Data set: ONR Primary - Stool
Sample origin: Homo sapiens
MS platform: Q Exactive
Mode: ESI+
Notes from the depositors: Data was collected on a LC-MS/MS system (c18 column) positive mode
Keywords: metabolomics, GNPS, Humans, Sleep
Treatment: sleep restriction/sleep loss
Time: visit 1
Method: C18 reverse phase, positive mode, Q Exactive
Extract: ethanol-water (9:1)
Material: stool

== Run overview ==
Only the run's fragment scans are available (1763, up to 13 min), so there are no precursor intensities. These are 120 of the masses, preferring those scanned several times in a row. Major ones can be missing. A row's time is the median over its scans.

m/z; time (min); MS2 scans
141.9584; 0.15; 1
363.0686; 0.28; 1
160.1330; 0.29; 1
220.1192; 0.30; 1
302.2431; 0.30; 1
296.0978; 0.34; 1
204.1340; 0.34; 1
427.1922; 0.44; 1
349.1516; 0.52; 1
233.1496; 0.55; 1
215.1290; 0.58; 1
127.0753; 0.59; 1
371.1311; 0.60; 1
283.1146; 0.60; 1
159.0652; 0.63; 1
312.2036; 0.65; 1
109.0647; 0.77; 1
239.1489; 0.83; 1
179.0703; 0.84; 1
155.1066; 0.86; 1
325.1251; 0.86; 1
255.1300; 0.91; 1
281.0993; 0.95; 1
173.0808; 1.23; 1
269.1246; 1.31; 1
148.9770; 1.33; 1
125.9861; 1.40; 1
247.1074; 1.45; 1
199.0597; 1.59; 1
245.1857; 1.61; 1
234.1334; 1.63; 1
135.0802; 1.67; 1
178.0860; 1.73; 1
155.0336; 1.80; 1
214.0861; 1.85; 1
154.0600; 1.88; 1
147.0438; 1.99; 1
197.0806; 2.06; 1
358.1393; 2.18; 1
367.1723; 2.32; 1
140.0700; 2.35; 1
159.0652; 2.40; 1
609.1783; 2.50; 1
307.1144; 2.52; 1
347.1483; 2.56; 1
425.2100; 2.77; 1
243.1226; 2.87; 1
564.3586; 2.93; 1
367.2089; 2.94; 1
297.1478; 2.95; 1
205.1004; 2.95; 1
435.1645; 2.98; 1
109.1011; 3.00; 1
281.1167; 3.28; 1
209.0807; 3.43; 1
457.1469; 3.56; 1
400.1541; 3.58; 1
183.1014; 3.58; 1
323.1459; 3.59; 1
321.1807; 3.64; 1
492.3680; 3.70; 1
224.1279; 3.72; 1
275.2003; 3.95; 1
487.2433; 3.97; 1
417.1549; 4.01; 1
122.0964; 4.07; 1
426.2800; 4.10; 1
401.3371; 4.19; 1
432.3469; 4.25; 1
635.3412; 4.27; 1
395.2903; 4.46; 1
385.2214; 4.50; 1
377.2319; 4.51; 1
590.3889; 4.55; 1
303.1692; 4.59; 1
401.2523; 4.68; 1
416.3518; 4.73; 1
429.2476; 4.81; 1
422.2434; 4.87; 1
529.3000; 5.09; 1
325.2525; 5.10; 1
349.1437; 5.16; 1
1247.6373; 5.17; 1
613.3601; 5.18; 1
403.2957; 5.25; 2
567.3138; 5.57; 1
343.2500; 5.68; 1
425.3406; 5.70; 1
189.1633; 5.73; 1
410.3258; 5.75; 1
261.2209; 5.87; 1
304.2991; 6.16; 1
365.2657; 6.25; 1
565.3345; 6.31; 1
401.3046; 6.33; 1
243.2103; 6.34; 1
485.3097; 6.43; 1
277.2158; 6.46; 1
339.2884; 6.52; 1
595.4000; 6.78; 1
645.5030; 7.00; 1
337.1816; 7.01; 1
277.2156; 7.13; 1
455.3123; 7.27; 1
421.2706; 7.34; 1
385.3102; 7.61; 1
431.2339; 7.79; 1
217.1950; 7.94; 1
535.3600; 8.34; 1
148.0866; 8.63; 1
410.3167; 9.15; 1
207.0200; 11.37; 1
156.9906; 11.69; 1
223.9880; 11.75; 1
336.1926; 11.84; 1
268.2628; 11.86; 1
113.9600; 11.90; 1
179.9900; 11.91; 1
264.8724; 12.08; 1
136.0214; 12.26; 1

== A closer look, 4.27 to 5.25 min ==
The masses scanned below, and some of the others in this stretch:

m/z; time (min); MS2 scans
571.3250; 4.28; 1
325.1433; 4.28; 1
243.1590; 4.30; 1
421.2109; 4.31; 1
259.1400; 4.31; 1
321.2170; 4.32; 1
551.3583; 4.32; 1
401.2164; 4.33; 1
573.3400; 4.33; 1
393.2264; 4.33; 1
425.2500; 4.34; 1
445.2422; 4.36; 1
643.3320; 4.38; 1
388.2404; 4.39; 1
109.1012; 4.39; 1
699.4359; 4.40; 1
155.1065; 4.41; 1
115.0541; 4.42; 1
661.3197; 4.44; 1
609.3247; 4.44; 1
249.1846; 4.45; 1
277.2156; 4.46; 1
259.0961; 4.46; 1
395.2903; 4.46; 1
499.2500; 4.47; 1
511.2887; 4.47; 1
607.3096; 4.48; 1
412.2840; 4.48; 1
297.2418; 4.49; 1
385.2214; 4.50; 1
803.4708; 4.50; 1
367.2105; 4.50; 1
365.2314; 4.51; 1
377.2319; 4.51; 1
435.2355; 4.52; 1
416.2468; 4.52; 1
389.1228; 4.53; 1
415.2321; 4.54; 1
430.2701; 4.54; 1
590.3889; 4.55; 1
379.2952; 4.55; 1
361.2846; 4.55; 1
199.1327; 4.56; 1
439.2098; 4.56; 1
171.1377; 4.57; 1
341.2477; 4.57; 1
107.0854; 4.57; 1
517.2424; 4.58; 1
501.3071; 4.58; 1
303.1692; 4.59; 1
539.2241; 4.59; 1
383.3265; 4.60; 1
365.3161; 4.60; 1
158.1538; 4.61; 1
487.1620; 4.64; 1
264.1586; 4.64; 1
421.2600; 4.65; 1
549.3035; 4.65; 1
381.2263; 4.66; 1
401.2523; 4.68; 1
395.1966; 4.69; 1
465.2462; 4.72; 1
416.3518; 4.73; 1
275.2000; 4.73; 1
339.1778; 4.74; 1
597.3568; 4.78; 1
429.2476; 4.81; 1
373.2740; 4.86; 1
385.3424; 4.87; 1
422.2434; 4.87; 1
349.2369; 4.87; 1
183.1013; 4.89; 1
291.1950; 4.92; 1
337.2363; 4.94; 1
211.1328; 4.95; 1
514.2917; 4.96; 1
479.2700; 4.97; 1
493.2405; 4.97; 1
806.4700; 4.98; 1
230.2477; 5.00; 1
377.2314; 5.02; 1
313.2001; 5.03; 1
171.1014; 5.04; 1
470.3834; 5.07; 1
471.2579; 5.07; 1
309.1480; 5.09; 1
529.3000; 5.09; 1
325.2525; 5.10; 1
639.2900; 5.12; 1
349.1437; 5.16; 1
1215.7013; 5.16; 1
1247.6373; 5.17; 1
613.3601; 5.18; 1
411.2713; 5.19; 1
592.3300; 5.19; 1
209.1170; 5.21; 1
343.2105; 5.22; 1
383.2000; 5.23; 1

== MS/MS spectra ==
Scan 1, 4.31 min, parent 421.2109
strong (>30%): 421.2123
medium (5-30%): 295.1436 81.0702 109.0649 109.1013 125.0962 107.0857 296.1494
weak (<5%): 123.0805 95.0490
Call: Best ion formula, uncertain: C23H30N2NaO4+. This scan alone may not settle the call.

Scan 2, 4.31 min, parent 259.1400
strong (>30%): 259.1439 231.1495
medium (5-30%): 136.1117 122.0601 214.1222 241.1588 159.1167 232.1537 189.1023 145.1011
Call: By mass alone: 159.1167 C12H15+, 145.1011 C11H13+, 136.1117 C9H14N+, 122.0601 C7H8NO+. No formula scored well. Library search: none.

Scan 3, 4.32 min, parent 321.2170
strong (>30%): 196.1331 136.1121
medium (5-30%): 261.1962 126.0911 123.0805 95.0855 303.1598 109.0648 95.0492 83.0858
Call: Fragment formulas: 196.1331 C11H18NO2+, 136.1121 C9H14N+. Best ion formula, uncertain: C18H29N2O3+.

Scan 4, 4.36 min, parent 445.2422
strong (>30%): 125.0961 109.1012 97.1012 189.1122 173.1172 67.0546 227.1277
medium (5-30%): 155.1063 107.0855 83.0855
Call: Best ion formula, uncertain: C22H37O9+.

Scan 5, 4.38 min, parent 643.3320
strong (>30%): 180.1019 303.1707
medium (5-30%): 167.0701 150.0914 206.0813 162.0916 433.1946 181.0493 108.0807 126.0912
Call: By mass alone: 150.0914 C9H12NO+, 126.0912 C7H12NO+, 108.0807 C7H10N+. No formula scored well. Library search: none.

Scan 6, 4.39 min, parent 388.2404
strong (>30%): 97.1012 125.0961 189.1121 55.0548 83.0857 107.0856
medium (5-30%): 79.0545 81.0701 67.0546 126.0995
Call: Best ion formula, uncertain: C20H35O7+. The selected precursor is its M+1 isotope peak.

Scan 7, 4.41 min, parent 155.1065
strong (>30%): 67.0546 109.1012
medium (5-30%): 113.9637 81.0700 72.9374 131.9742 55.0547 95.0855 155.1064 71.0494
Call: Peaks explained: 109.1012 C8H13+, 67.0546 C5H7+. The ion is C9H15O2+.

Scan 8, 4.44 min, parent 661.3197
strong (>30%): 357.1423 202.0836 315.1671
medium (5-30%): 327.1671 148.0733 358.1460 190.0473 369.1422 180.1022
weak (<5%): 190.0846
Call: C34H46N4NaO8+; most likely C34H46N4O8 as [M+Na]+. No structure assigned. Likely class: Tetrapyrroles and derivatives.

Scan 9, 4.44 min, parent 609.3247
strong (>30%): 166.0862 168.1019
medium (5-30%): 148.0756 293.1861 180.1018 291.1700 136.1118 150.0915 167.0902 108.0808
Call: The ion is C33H45N4O7+. Likely class: Tetrapyrroles and derivatives.

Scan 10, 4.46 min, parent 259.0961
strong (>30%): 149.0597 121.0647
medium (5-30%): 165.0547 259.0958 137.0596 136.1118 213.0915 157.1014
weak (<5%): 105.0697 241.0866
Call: Fragments: 165.0547 C9H9O3+, 149.0597 C9H9O2+, 121.0647 C8H9O+. The ion is C15H15O4+. Likely class: Stilbenes.

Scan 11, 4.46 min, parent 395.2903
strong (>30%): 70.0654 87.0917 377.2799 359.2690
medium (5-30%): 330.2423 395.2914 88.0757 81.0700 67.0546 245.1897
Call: C22H39N2O4+; most likely C22H38N2O4 as [M+H]+. No structure assigned.

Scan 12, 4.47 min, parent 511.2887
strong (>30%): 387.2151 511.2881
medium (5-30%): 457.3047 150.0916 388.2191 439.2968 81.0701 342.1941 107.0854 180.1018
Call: Best ion formula, uncertain: C26H40N4NaO5+. This spectrum alone may not be enough to confirm it.

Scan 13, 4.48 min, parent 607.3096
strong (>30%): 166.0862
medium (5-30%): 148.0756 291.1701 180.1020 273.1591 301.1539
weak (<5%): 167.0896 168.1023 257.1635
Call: Fragment formulas: 291.1701 C16H23N2O3+, 180.1020 C10H14NO2+, 166.0862 C9H12NO2+, 148.0756 C9H10NO+. The ion is C33H43N4O7+. Likely class: Tetrapyrroles and derivatives.

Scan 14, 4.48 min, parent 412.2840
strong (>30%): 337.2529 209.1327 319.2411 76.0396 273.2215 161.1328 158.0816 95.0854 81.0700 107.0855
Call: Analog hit: glycodeoxycholic acid | CC(CCC(=O)NCC(=O)O)C1CCC2C3CCC4CC(O)CCC4(C)C3CC(O)C12C | [M+H-2H2O]+ | delta -2.0157 | -H2. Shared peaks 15, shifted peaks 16. That gives C26H38NO3+. The formula is firmer than the structure.

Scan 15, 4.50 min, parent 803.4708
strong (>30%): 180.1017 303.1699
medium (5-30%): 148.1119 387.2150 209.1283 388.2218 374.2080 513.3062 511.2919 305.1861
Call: By mass alone: 148.1119 C10H14N+. No formula scored well. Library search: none.

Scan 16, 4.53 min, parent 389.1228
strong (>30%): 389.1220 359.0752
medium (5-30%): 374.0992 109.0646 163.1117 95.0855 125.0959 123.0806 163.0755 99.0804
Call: C20H21O8+; most likely C20H20O8 as [M+H]+. No structure assigned. This scan alone may not settle the call.
Candidates for C20H20O8 [M+H]+, with the chance of each: 5-Demethylnobiletin, COc1ccc(-c2cc(=O)c3c(O)c(OC)c(OC)c(OC)c3o2)cc1OC (0.12); none of these (0.88)

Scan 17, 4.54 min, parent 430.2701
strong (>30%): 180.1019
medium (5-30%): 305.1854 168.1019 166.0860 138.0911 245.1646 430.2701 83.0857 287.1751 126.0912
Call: Fragment formulas: 305.1854 C17H25N2O3+, 245.1646 C15H21N2O+, 180.1019 C10H14NO2+, 168.1019 C9H14NO2+, 166.0860 C9H12NO2+, 138.0911 C8H12NO+. The ion is C24H36N3O4+.

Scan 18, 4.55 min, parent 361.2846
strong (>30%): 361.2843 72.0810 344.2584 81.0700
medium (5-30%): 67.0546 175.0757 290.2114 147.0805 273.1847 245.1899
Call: The ion is C22H37N2O2+.

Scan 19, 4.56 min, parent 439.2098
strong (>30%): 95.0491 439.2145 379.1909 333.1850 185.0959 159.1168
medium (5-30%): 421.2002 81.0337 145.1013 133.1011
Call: Peaks explained: 421.2002 C26H29O5+, 379.1909 C24H27O4+, 333.1850 C23H25O2+, 185.0959 C13H13O+, 159.1168 C12H15+, 95.0491 C6H7O+. The ion is C26H31O6+.

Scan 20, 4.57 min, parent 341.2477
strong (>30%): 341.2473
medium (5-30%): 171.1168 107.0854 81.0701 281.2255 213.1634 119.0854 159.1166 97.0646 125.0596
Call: C23H33O2+; most likely C23H36O4 as [M+H-2H2O]+. No structure assigned. Likely class: Steroids and steroid derivatives.
Candidates for C23H36O4 [M+H-2H2O]+, with the chance of each: CC(CC(=O)O)C1CCC2C3C=CC4CC(O)CCC4(C)C3CC(O)C12C (0.08); CC(CC(=O)O)C1C=CC2C3C(O)CC4CC(O)CCC4(C)C3CCC12C (in silico) (0.03); none of these (0.89)

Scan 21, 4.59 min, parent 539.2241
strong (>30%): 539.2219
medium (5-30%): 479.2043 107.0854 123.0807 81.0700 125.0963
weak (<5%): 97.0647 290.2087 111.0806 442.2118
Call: Mass differences fit C2H4O2 to 479.2043. By mass alone: 125.0963 C8H13O+, 123.0807 C8H11O+, 107.0854 C8H11+, 97.0647 C6H9O+, 81.0700 C6H9+. Ranked ion formulas (unconfirmed): C23H40O12P+, score 0.34; C28H36NaO9+, score 0.22. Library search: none.

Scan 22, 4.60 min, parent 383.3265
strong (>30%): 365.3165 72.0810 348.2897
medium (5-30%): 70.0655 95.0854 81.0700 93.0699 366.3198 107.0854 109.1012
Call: C22H43N2O3+; most likely C22H42N2O3 as [M+H]+. No structure assigned.

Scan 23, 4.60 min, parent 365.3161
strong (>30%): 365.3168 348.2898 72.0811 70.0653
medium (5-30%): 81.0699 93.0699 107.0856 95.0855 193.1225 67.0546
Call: Elutes with scan 22, and together they fit one molecule, C22H42N2O3, as [M+H]+ there and [M+H-H2O]+ here. So this ion is probably C22H41N2O2+.

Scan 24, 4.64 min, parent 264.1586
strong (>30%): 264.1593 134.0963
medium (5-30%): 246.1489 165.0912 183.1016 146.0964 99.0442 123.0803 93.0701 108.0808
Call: The ion is C15H22NO3+.

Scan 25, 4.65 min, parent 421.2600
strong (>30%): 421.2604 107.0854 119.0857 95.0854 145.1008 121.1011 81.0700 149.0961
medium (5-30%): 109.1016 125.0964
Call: Best ion formula, uncertain: C24H37O6+. Another ion of the same compound would help confirm this.

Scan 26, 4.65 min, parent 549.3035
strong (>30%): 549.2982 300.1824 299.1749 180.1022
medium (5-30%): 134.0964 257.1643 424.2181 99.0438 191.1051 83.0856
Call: By mass alone: 134.0964 C9H12N+, 99.0438 C5H7O2+, 83.0856 C6H11+. No formula scored well. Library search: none.

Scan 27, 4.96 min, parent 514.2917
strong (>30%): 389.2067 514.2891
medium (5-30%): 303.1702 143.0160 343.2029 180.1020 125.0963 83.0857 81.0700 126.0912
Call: By mass alone: 126.0912 C7H12NO+, 125.0963 C8H13O+, 83.0857 C6H11+, 81.0700 C6H9+. No formula scored well. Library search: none.

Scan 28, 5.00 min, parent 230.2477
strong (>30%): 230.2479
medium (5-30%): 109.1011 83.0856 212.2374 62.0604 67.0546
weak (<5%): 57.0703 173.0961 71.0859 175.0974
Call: Mass differences fit H2O to 212.2374. C14H32NO+; most likely C14H31NO as [M+H]+. No structure assigned.

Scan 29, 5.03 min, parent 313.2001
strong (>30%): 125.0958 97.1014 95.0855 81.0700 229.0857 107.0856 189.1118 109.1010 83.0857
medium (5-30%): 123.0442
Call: The ion is C17H29O5+. Another ion of the same compound would help confirm this.

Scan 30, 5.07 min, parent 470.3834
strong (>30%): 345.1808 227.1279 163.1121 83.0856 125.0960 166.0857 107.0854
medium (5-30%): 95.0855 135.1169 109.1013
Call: The ion is C27H52NO5+. This scan alone may not settle the call.

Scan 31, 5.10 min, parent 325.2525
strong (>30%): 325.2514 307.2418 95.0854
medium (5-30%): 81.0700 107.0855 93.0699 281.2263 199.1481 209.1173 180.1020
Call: Fragment formulas: 307.2418 C23H31+, 107.0855 C8H11+, 95.0854 C7H11+, 81.0700 C6H9+. Best ion formula, uncertain: C23H33O+.

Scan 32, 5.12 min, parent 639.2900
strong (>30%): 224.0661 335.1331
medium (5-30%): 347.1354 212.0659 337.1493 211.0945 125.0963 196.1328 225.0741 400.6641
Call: By mass alone: 125.0963 C8H13O+. No formula scored well. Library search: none.

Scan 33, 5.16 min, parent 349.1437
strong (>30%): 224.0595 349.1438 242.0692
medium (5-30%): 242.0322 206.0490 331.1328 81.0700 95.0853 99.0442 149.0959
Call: By mass alone: 149.0959 C10H13O+, 99.0442 C5H7O2+, 95.0853 C7H11+, 81.0700 C6H9+. No formula scored well. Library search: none.

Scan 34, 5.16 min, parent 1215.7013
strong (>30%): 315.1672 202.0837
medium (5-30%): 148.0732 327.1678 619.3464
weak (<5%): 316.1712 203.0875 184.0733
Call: Best ion formula, uncertain: C66H96N8NaO12+. Likely class: Tetrapyrroles and derivatives.

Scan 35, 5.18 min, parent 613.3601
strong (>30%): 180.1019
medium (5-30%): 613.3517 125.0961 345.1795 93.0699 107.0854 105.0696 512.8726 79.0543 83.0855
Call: By mass alone: 125.0961 C8H13O+, 107.0854 C8H11+, 105.0696 C8H9+, 93.0699 C7H9+, 79.0543 C6H7+. No formula scored well. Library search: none.

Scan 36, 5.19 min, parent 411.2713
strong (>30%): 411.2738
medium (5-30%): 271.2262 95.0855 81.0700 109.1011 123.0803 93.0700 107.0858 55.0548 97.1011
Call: Formula only (level 4): ion C23H39O6+; adduct uncertain.

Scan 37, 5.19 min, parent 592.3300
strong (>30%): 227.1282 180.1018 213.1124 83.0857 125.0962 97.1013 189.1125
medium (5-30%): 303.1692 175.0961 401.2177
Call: The ion is C28H50NO12+. Likely class: Glycerolipids.

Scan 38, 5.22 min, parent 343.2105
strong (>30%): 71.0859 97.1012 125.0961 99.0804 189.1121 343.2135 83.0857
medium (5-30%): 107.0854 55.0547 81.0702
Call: The ion is C18H31O6+. Another ion of the same compound would help confirm this.

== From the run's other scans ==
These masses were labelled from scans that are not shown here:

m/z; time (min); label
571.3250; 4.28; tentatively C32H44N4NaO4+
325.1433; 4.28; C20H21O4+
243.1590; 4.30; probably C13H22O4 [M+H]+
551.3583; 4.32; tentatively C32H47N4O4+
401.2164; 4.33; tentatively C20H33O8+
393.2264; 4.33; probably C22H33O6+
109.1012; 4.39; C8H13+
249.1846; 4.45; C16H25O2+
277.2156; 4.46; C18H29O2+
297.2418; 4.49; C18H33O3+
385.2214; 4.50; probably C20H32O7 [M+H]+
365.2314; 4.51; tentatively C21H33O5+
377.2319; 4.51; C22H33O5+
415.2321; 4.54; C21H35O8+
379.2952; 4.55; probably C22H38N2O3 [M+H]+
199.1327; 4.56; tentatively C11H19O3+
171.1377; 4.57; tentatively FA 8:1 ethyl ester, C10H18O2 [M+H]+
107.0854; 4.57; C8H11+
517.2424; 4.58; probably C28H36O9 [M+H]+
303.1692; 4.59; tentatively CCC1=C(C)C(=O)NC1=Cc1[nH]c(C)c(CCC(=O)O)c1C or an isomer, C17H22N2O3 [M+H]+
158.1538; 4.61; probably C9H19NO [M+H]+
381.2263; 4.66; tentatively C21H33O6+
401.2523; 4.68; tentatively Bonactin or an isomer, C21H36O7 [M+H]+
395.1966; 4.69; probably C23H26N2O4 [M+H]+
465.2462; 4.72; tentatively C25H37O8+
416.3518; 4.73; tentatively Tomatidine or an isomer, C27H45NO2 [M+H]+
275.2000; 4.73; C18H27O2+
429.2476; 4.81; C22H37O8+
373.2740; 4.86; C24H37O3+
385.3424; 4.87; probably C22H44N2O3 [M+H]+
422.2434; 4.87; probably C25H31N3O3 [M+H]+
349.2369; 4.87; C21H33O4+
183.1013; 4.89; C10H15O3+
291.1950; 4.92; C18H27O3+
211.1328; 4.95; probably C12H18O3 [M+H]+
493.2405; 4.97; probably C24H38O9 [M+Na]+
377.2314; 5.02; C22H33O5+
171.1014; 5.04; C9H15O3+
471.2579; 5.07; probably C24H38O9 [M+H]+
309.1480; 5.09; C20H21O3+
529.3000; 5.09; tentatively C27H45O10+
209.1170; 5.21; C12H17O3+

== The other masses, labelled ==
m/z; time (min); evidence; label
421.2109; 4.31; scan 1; tentatively C23H30N2NaO4+
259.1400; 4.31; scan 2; unknown
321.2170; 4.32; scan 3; tentatively C18H29N2O3+
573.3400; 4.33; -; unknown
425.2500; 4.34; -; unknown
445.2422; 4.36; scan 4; tentatively C22H37O9+
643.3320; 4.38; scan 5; unknown
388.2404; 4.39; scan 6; perhaps an isotope peak of C20H35O7+
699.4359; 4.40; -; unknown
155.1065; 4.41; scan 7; C9H15O2+
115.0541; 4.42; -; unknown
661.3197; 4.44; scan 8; probably C34H46N4O8 [M+Na]+
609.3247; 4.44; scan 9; C33H45N4O7+
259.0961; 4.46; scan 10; C15H15O4+
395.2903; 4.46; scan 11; probably C22H38N2O4 [M+H]+
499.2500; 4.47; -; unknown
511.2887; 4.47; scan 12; tentatively C26H40N4NaO5+
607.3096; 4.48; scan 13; C33H43N4O7+
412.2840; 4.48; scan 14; C26H38NO3+
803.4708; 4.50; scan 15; unknown
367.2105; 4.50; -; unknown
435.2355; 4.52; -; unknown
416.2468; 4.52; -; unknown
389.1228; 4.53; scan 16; probably C20H20O8 [M+H]+
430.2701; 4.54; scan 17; C24H36N3O4+
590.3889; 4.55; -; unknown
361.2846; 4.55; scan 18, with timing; probably [M+H-H2O]+ of the molecule that gives 379.2952 (C22H38N2O3)
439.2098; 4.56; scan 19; C26H31O6+
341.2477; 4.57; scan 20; probably C23H36O4 [M+H-2H2O]+
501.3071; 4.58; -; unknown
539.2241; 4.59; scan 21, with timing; probably [M+Na]+ of the molecule that gives 517.2424 (C28H36O9)
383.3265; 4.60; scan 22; probably C22H42N2O3 [M+H]+
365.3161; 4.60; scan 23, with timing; probably [M+H-H2O]+ of the molecule that gives 383.3265 (C22H42N2O3)
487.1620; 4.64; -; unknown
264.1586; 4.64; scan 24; C15H22NO3+
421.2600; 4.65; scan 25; tentatively C24H37O6+
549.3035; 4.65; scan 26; unknown
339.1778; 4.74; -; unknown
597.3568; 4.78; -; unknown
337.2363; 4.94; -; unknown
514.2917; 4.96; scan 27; unknown
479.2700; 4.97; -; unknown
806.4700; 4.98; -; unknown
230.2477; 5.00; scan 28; probably C14H31NO [M+H]+
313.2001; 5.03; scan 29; probably C17H29O5+
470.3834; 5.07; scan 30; probably C27H52NO5+
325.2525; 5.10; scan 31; tentatively C23H33O+
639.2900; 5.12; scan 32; unknown
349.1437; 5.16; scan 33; unknown
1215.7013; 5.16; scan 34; tentatively C66H96N8NaO12+
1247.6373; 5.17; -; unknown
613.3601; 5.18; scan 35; unknown
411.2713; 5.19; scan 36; C23H39O6+
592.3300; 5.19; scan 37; C28H50NO12+
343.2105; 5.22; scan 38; probably C18H31O6+
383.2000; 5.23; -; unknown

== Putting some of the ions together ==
- At 4.55 min, 2 masses probably come from one molecule, C22H38N2O3: 379.2952 [M+H]+ and 361.2846 [M+H-H2O]+.
- At 4.58 min, 2 masses probably come from one molecule, C28H36O9: 517.2424 [M+H]+ and 539.2241 [M+Na]+.
- At 4.60 min, 2 masses probably come from one molecule, C22H42N2O3: 383.3265 [M+H]+ and 365.3161 [M+H-H2O]+.